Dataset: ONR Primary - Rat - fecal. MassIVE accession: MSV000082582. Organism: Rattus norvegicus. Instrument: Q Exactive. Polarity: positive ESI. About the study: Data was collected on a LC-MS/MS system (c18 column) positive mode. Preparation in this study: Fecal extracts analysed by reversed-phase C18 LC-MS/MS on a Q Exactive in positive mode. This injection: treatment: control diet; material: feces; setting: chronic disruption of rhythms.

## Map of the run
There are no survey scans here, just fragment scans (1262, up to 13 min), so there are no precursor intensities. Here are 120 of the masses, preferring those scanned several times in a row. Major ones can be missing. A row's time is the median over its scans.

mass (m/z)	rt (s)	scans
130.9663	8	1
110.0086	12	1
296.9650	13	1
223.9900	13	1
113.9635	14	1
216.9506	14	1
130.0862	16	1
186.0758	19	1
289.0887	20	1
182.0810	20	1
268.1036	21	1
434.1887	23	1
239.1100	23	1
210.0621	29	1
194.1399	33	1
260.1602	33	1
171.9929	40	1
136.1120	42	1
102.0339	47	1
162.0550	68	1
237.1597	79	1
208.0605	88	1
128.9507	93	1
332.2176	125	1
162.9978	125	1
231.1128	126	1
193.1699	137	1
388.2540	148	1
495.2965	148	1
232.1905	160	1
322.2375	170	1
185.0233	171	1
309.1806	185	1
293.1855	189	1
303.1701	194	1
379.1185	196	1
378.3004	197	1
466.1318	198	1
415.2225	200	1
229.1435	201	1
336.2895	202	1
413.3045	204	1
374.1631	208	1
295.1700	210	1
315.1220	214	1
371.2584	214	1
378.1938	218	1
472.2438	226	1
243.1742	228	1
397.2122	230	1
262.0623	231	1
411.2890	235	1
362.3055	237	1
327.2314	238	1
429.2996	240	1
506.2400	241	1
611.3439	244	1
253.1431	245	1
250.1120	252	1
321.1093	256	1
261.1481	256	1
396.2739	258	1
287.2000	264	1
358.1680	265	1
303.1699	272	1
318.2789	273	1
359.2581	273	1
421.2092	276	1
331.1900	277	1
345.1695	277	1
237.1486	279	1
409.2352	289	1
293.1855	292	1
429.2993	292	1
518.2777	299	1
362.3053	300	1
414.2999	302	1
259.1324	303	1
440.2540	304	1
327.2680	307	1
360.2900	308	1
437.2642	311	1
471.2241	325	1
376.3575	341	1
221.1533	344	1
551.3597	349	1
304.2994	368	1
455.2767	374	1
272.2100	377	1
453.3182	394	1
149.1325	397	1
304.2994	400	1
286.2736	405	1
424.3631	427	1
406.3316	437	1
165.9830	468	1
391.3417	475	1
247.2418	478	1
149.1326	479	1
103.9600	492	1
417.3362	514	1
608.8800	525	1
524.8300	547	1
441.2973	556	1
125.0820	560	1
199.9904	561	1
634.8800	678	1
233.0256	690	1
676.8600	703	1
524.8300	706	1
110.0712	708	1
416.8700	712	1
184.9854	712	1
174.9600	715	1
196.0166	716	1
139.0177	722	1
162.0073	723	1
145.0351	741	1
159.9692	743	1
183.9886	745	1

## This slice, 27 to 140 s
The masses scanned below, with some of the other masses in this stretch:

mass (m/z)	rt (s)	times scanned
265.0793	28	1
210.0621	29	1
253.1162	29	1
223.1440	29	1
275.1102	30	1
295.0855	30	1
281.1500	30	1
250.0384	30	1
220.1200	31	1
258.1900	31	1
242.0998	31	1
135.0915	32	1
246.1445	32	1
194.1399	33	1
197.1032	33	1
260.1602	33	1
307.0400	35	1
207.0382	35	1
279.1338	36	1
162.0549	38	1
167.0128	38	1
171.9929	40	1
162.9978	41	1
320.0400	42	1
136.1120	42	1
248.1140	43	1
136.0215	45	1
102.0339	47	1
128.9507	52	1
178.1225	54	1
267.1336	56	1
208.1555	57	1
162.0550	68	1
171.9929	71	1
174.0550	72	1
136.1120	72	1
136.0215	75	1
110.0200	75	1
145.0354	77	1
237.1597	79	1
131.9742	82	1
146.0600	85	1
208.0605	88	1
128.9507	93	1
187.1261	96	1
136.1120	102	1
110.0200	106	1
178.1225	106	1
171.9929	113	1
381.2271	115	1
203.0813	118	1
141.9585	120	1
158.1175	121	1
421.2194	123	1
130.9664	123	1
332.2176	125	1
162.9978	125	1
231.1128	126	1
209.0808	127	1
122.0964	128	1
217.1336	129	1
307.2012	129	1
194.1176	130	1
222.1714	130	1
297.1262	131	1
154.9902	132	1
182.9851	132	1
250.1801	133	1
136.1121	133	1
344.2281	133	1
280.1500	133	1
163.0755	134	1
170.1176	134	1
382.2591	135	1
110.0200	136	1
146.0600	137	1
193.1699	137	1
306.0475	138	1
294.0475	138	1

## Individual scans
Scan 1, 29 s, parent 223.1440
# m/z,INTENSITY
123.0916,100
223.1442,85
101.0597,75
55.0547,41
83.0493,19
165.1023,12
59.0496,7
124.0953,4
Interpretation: Ion formula probably C12H19N2O2+. Estimated probability 0.84.
Fragment ions:
223.1442 C12H19N2O2+ precursor
165.1023 C9H13N2O+
123.0916 C7H11N2+
101.0597 C5H9O2+
83.0493 C5H7O+
59.0496 C3H7O+
55.0547 C4H7+

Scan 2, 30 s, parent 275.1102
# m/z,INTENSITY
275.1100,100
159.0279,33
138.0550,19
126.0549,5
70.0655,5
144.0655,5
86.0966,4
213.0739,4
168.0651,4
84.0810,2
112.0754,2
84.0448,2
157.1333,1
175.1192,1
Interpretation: Low-mass fragments fit 144.0655 C6H10NO3+, 138.0550 C7H8NO2+, 126.0549 C6H8NO2+, 86.0966 C5H12N+, 84.0810 C5H10N+, 84.0448 C4H6NO+, 70.0655 C4H8N+.

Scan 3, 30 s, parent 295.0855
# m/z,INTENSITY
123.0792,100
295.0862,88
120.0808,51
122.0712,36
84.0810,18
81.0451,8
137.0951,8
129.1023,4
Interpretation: C12H15N4O3S+; most likely C12H14N4O3S as [M+H]+. No structure assigned. Estimated probability 0.72.
Fragment ions:
295.0862 C12H15N4O3S+ precursor
123.0792 C6H9N3+•
122.0712 C6H8N3+
120.0808 C8H10N+
84.0810 C5H10N+
81.0451 C4H5N2+
Ranked candidates for C12H14N4O3S [M+H]+:
Cc1ncc(Cn2c(C)c(CC(=O)O)sc2=O)c(N)n1 (in silico), p=0.13
something else, p=0.87

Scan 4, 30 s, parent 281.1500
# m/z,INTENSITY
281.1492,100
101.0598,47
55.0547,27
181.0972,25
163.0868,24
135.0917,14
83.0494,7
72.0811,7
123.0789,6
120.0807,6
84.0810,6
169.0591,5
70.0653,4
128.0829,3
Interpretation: Ion formula probably C14H21N2O4+. Another ion of the same compound would help confirm this. Estimated probability 0.75.
Fragment ions:
281.1492 C14H21N2O4+ precursor
181.0972 C9H13N2O2+
163.0868 C9H11N2O+
135.0917 C8H11N2+
120.0807 C8H10N+
101.0598 C5H9O2+
84.0810 C5H10N+
83.0494 C5H7O+
72.0811 C4H10N+
70.0653 C4H8N+
55.0547 C4H7+

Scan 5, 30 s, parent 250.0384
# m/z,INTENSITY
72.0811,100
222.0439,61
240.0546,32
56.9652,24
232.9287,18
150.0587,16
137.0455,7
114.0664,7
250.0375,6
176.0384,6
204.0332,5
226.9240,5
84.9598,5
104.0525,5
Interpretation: Losses from the precursor: CO to 222.0439. Low-mass fragments fit 72.0811 C4H10N+.

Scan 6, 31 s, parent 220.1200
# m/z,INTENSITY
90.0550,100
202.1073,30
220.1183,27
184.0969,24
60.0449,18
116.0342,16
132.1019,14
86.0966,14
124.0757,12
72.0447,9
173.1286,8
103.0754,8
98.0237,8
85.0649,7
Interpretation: Low-mass fragments fit 86.0966 C5H12N+, 85.0649 C5H9O+, 72.0447 C3H6NO+, 60.0449 C2H6NO+.

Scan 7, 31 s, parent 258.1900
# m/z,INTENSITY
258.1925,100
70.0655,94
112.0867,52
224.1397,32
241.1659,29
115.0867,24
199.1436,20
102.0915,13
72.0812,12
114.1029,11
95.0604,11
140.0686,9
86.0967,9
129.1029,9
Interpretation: Ion formula probably C11H24N5O2+. Estimated probability 0.69.
Fragment ions:
258.1925 C11H24N5O2+ precursor
241.1659 C11H21N4O2+
199.1436 C10H19N2O2+
140.0686 C5H8N4O+•
129.1029 C6H13N2O+
115.0867 C5H11N2O+
114.1029 C5H12N3+
112.0867 C5H10N3+
102.0915 C5H12NO+
95.0604 C5H7N2+
86.0967 C5H12N+
72.0812 C4H10N+
70.0655 C4H8N+

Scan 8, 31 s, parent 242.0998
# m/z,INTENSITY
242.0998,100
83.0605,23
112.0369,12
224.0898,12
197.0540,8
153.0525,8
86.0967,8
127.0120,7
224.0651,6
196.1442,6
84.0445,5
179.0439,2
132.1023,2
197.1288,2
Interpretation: Composition C9H17NNaO5+; not identified further. Estimated probability 0.95.
Fragment ions:
242.0998 C9H17NNaO5+ precursor
224.0898 C9H15NNaO4+
153.0525 C6H10NaO3+
132.1023 C6H14NO2+
112.0369 C3H7NNaO2+
86.0967 C5H12N+
84.0445 C4H6NO+

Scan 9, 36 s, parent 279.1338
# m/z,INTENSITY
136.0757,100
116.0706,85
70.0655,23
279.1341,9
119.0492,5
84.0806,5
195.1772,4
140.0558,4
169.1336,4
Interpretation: [M+H]+ of C14H18N2O4; probably tyrosyl-proline, NC(Cc1ccc(O)cc1)C(=O)N1CCCC1C(=O)O or a near isomer. Estimated probability 0.78.
Fragment ions:
279.1341 C14H19N2O4+ precursor
136.0757 C8H10NO+
119.0492 C8H7O+
116.0706 C5H10NO2+
84.0806 C5H10N+
70.0655 C4H8N+

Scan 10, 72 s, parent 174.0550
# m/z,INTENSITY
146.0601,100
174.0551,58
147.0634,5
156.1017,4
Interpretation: C10H8NO2+; most likely C10H7NO2 as [M+H]+. No structure assigned. Estimated probability 0.99.
Fragment ions:
174.0551 C10H8NO2+ precursor
146.0601 C9H8NO+
Ranked candidates for C10H7NO2 [M+H]+:
2-quinolinecarboxylic acid, O=C(O)c1ccc2ccccc2n1, p=0.49
something else, p=0.51

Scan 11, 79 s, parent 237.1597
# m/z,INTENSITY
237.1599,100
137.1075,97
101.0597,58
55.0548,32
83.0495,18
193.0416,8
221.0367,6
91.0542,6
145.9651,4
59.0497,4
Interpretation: Composition C13H21N2O2+; not identified further. Estimated probability 0.98.
Fragment ions:
237.1599 C13H21N2O2+ precursor
137.1075 C8H13N2+
101.0597 C5H9O2+
91.0542 C7H7+
83.0495 C5H7O+
59.0497 C3H7O+
55.0548 C4H7+

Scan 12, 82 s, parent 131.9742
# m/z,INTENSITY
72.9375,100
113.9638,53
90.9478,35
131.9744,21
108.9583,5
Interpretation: Reads as inorganic or metal-containing ion. Estimated probability 0.80.

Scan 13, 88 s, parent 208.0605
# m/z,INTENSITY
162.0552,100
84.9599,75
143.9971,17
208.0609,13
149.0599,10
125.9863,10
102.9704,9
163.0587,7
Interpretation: C10H10NO4+; most likely C10H9NO4 as [M+H]+. No structure assigned. Estimated probability 0.94.
Fragment ions:
208.0609 C10H10NO4+ precursor
162.0552 C9H8NO2+
149.0599 C9H9O2+
Ranked candidates for C10H9NO4 [M+H]+:
2-(6-hydroxy-2-oxo-1,3-dihydroindol-3-yl)acetic acid, O=C(O)CC1C(=O)Nc2cc(O)ccc21, p=0.09
2-(7-hydroxy-2-oxo-1,3-dihydroindol-3-yl)acetic acid, O=C(O)CC1C(=O)Nc2c(O)cccc21, p=0.06
2-(5-hydroxy-2-oxo-1,3-dihydroindol-3-yl)acetic acid, O=C(O)CC1C(=O)Nc2ccc(O)cc21 (in silico), p=0.04
2-(5,6-dihydroxy-1H-indol-3-yl)acetic acid, O=C(O)Cc1c[nH]c2cc(O)c(O)cc12, p=0.03
something else, p=0.78

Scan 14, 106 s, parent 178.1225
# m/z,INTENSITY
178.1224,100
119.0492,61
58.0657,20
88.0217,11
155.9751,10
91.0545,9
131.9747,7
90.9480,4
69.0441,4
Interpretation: Composition C11H16NO+; not identified further. Estimated probability 1.00.
Fragment ions:
178.1224 C11H16NO+ precursor
119.0492 C8H7O+
91.0545 C7H7+
58.0657 C3H8N+
Ranked candidates for C11H16NO [M]+:
trimethyl(phenacyl)azanium, C[N+](C)(C)CC(=O)c1ccccc1, p=0.23
(3-formylphenyl)methyl-trimethylazanium, C[N+](C)(C)Cc1cccc(C=O)c1, p=0.18
(2-formylphenyl)methyl-trimethylazanium, C[N+](C)(C)Cc1ccccc1C=O, p=0.17
(4-formylphenyl)methyl-trimethylazanium, C[N+](C)(C)Cc1ccc(C=O)cc1, p=0.04
something else, p=0.38

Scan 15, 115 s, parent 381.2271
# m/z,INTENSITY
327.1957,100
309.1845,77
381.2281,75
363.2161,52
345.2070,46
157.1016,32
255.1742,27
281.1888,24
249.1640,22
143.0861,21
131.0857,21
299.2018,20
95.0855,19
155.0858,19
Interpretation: Composition C21H33O6+; not identified further. Estimated probability 1.00.
Fragment ions:
381.2281 C21H33O6+ precursor
363.2161 C21H31O5+
345.2070 C21H29O4+
327.1957 C21H27O3+
309.1845 C21H25O2+
299.2018 C20H27O2+
255.1742 C18H23O+
249.1640 C19H21+
157.1016 C12H13+
155.0858 C12H11+
143.0861 C11H11+
131.0857 C10H11+
95.0855 C7H11+

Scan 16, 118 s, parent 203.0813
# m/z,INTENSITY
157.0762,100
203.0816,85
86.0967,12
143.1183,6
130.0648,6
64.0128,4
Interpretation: C11H11N2O2+; most likely C11H10N2O2 as [M+H]+. No structure assigned. Estimated probability 0.92.
Fragment ions:
203.0816 C11H11N2O2+ precursor
157.0762 C10H9N2+
130.0648 C9H8N+

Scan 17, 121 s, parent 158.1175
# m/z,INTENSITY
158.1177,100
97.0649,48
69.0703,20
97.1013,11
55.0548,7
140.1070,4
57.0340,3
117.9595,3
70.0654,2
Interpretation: Composition C8H16NO2+; not identified further. Estimated probability 1.00.
Fragment ions:
158.1177 C8H16NO2+ precursor
140.1070 C8H14NO+
97.1013 C7H13+
97.0649 C6H9O+
70.0654 C4H8N+
69.0703 C5H9+
57.0340 C3H5O+
55.0548 C4H7+

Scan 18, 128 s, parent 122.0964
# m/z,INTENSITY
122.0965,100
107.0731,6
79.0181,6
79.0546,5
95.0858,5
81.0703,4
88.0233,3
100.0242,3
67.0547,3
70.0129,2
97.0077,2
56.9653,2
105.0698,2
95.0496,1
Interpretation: Composition C8H12N+; not identified further. Estimated probability 0.98.
Fragment ions:
122.0965 C8H12N+ precursor
107.0731 C7H9N+•
105.0698 C8H9+
95.0858 C7H11+
81.0703 C6H9+
79.0546 C6H7+
67.0547 C5H7+

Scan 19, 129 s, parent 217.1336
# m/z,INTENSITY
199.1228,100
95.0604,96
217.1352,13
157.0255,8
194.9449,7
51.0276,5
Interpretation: C13H17N2O+; most likely C13H16N2O as [M+H]+. No structure assigned. Estimated probability 0.88.
Fragment ions:
217.1352 C13H17N2O+ precursor
199.1228 C13H15N2+
95.0604 C5H7N2+
Ranked candidates for C13H16N2O [M+H]+:
[3-[1-(1H-imidazol-5-yl)ethyl]-2-methylphenyl]methanol, Cc1c(CO)cccc1C(C)c1cnc[nH]1, p=0.25
Cc1cccc(C(C)c2cnc[nH]2)c1CO (in silico), p=0.03
something else, p=0.72

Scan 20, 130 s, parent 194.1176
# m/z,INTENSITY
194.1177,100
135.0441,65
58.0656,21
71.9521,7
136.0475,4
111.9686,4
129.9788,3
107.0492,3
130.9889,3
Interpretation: C11H16NO2+; most likely C11H16NO2 as [M]+. No structure assigned. Estimated probability 0.81.
Fragment ions:
194.1177 C11H16NO2+ precursor
135.0441 C8H7O2+
107.0492 C7H7O+
58.0656 C3H8N+
Ranked candidates for C11H16NO2 [M]+:
(4-carboxyphenyl)methyl-trimethylazanium, C[N+](C)(C)Cc1ccc(C(=O)O)cc1, p=0.48
(3-carboxyphenyl)methyl-trimethylazanium, C[N+](C)(C)Cc1cccc(C(=O)O)c1, p=0.03
something else, p=0.49

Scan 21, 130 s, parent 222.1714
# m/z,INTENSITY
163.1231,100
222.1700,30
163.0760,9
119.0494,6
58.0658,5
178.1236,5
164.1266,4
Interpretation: C11H20N5+; most likely C11H19N5 as [M+H]+. No structure assigned. Estimated probability 0.76.
Fragment ions:
222.1700 C11H20N5+ precursor
163.1231 C10H15N2+
58.0658 C3H8N+

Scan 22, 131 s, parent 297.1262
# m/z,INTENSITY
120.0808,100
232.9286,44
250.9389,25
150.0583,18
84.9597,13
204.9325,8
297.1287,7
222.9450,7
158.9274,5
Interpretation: [M+H]+ of C14H20N2O3S; probably H-Phe-Met-OH, CSCCC(NC(=O)C(N)Cc1ccccc1)C(=O)O or a near isomer. Estimated probability 0.73.
Fragment ions:
297.1287 C14H21N2O3S+ precursor
150.0583 C5H12NO2S+
120.0808 C8H10N+

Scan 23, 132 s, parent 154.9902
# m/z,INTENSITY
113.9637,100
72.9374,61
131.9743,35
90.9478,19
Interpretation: Reads as inorganic or metal-containing ion. Estimated probability 0.80.

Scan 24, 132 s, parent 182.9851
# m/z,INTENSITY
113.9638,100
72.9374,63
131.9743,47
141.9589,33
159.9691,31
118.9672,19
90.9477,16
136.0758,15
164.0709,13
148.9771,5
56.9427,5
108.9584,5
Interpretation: Reads as inorganic or metal-containing ion. Estimated probability 0.80.

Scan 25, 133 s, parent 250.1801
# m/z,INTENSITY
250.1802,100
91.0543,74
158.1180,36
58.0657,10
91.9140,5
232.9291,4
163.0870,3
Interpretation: C15H24NO2+; most likely C15H24NO2 as [M]+. No structure assigned. A better scan would help confirm this. Estimated probability 0.85.
Fragment ions:
250.1802 C15H24NO2+ precursor
158.1180 C8H16NO2+
91.0543 C7H7+
58.0657 C3H8N+
Ranked candidates for C15H24NO2 [M]+:
C[N+](C)(CCCCCC(=O)O)Cc1ccccc1 (in silico), p=0.15
something else, p=0.85

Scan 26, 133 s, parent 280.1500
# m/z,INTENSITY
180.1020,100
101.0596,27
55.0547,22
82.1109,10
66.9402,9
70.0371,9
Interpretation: Low-mass fragments fit 101.0596 C5H9O2+, 55.0547 C4H7+.

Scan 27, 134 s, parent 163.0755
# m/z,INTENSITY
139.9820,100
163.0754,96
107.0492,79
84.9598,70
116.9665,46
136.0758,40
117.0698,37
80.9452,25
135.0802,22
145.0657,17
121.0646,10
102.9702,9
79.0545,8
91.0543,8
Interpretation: Composition C10H11O2+; not identified further. Much of the strong signal is not assigned to this ion.

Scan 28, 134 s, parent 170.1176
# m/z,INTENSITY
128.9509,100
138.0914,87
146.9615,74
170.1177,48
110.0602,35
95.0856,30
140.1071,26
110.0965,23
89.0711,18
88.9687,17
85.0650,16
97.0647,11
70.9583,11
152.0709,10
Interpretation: C9H16NO2+; most likely C9H15NO2 as [M+H]+. No structure assigned. Estimated probability 0.75.
Fragment ions:
170.1177 C9H16NO2+ precursor
140.1071 C8H14NO+
138.0914 C8H12NO+
110.0965 C7H12N+
110.0602 C6H8NO+
97.0647 C6H9O+
95.0856 C7H11+
85.0650 C5H9O+

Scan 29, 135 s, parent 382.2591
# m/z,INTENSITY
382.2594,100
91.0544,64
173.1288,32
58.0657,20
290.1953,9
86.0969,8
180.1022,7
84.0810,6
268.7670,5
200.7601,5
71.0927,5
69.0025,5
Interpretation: Ion formula probably C21H36NO5+. A better scan would help confirm this. Estimated probability 0.75.
Fragment ions:
382.2594 C21H36NO5+ precursor
290.1953 C14H28NO5+
180.1022 C10H14NO2+
91.0544 C7H7+
86.0969 C5H12N+
84.0810 C5H10N+
58.0657 C3H8N+

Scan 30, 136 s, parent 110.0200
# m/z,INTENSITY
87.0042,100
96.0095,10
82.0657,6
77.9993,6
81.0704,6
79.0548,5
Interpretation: Reads as inorganic or metal-containing ion. A better scan would help confirm this. Estimated probability 0.90.

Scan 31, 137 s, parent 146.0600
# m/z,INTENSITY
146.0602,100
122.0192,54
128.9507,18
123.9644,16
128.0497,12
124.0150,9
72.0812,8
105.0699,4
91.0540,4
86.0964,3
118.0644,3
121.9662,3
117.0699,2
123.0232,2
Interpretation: Composition C9H8NO+; not identified further.

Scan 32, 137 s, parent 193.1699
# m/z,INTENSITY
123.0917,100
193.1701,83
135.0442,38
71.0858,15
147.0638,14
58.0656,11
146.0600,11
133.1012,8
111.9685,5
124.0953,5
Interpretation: Ion formula probably C12H21N2+. Estimated probability 0.88.
Fragment ions:
193.1701 C12H21N2+ precursor
133.1012 C10H13+
123.0917 C7H11N2+
71.0858 C5H11+
58.0656 C3H8N+

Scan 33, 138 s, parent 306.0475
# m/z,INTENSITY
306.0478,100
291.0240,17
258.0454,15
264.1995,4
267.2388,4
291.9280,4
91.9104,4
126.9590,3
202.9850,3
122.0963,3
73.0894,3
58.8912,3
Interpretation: Losses from the precursor: CH4S to 258.0454.

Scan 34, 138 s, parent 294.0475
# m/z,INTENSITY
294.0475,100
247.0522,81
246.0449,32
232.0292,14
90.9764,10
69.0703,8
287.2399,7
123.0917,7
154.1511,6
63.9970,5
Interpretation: Ion formula probably C11H12N5OS2+. A better scan would help confirm this. Estimated probability 0.79.
Fragment ions:
294.0475 C11H12N5OS2+ precursor
247.0522 C10H9N5OS+•
246.0449 C10H8N5OS+
232.0292 C9H6N5OS+
69.0703 C5H9+
Ranked candidates for C11H11N5OS2 [M+H]+:
CSc1csc(Cc2nc3nc(N)[nH]c(=O)c3[nH]2)c1, p=0.24
something else, p=0.76

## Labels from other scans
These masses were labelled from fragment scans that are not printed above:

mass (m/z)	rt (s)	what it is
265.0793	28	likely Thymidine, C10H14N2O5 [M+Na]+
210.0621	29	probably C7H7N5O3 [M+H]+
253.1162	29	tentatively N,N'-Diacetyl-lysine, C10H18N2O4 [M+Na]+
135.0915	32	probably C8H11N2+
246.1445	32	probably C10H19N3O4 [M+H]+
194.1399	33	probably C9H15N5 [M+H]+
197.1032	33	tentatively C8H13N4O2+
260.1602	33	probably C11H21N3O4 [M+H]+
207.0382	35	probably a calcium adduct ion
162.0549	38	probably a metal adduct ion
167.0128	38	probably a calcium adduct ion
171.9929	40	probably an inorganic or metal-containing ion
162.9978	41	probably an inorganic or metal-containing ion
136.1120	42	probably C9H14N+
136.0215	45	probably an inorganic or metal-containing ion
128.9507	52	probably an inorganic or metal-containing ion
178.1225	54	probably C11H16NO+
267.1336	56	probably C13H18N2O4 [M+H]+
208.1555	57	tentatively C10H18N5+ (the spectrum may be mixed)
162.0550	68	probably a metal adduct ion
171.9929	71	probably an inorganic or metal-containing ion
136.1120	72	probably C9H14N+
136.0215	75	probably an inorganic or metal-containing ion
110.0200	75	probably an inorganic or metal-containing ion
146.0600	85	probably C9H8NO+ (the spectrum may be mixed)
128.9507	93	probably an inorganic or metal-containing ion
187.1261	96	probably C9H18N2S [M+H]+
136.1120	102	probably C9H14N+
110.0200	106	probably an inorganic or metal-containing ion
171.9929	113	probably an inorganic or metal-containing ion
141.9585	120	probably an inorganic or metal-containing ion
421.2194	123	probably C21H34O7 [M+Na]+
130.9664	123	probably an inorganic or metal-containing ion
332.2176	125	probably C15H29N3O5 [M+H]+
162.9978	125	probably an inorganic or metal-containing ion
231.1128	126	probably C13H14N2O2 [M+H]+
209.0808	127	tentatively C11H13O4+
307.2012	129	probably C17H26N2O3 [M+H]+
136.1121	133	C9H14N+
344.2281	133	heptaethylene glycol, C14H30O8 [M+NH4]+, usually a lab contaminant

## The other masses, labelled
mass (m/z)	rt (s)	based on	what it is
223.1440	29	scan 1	tentatively C12H19N2O2+
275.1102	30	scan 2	unassigned
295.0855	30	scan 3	probably C12H14N4O3S [M+H]+
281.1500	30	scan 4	tentatively C14H21N2O4+
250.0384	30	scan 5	unassigned
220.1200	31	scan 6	unassigned
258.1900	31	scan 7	tentatively C11H24N5O2+
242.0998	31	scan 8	C9H17NNaO5+
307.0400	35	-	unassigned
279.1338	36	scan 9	likely tyrosyl-proline or an isomer, C14H18N2O4 [M+H]+
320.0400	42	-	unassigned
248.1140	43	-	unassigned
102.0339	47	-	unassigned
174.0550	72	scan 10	probably C10H7NO2 [M+H]+
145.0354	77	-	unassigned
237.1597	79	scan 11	C13H21N2O2+
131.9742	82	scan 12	probably an inorganic or metal-containing ion
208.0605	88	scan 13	probably C10H9NO4 [M+H]+
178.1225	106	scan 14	C11H16NO+
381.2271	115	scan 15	C21H33O6+
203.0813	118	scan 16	probably C11H10N2O2 [M+H]+
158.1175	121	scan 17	C8H16NO2+
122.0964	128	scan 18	C8H12N+
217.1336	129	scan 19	probably C13H16N2O [M+H]+
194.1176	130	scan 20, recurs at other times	probably C11H16NO2 [M]+ (perhaps background, or a peak's tail)
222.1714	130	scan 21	probably C11H19N5 [M+H]+
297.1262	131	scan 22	likely H-Phe-Met-OH or an isomer, C14H20N2O3S [M+H]+
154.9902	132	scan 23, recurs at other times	probably an inorganic or metal-containing ion (perhaps background, or a peak's tail)
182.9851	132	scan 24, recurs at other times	probably an inorganic or metal-containing ion (perhaps background, or a peak's tail)
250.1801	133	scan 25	probably C15H24NO2 [M]+
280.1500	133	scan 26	unassigned
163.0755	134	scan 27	probably C10H11O2+ (the spectrum may be mixed)
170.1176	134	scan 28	probably C9H15NO2 [M+H]+
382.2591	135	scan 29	tentatively C21H36NO5+
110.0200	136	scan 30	probably an inorganic or metal-containing ion
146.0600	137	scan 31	probably C9H8NO+
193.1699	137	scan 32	tentatively C12H21N2+
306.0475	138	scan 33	unassigned
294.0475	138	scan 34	tentatively C11H12N5OS2+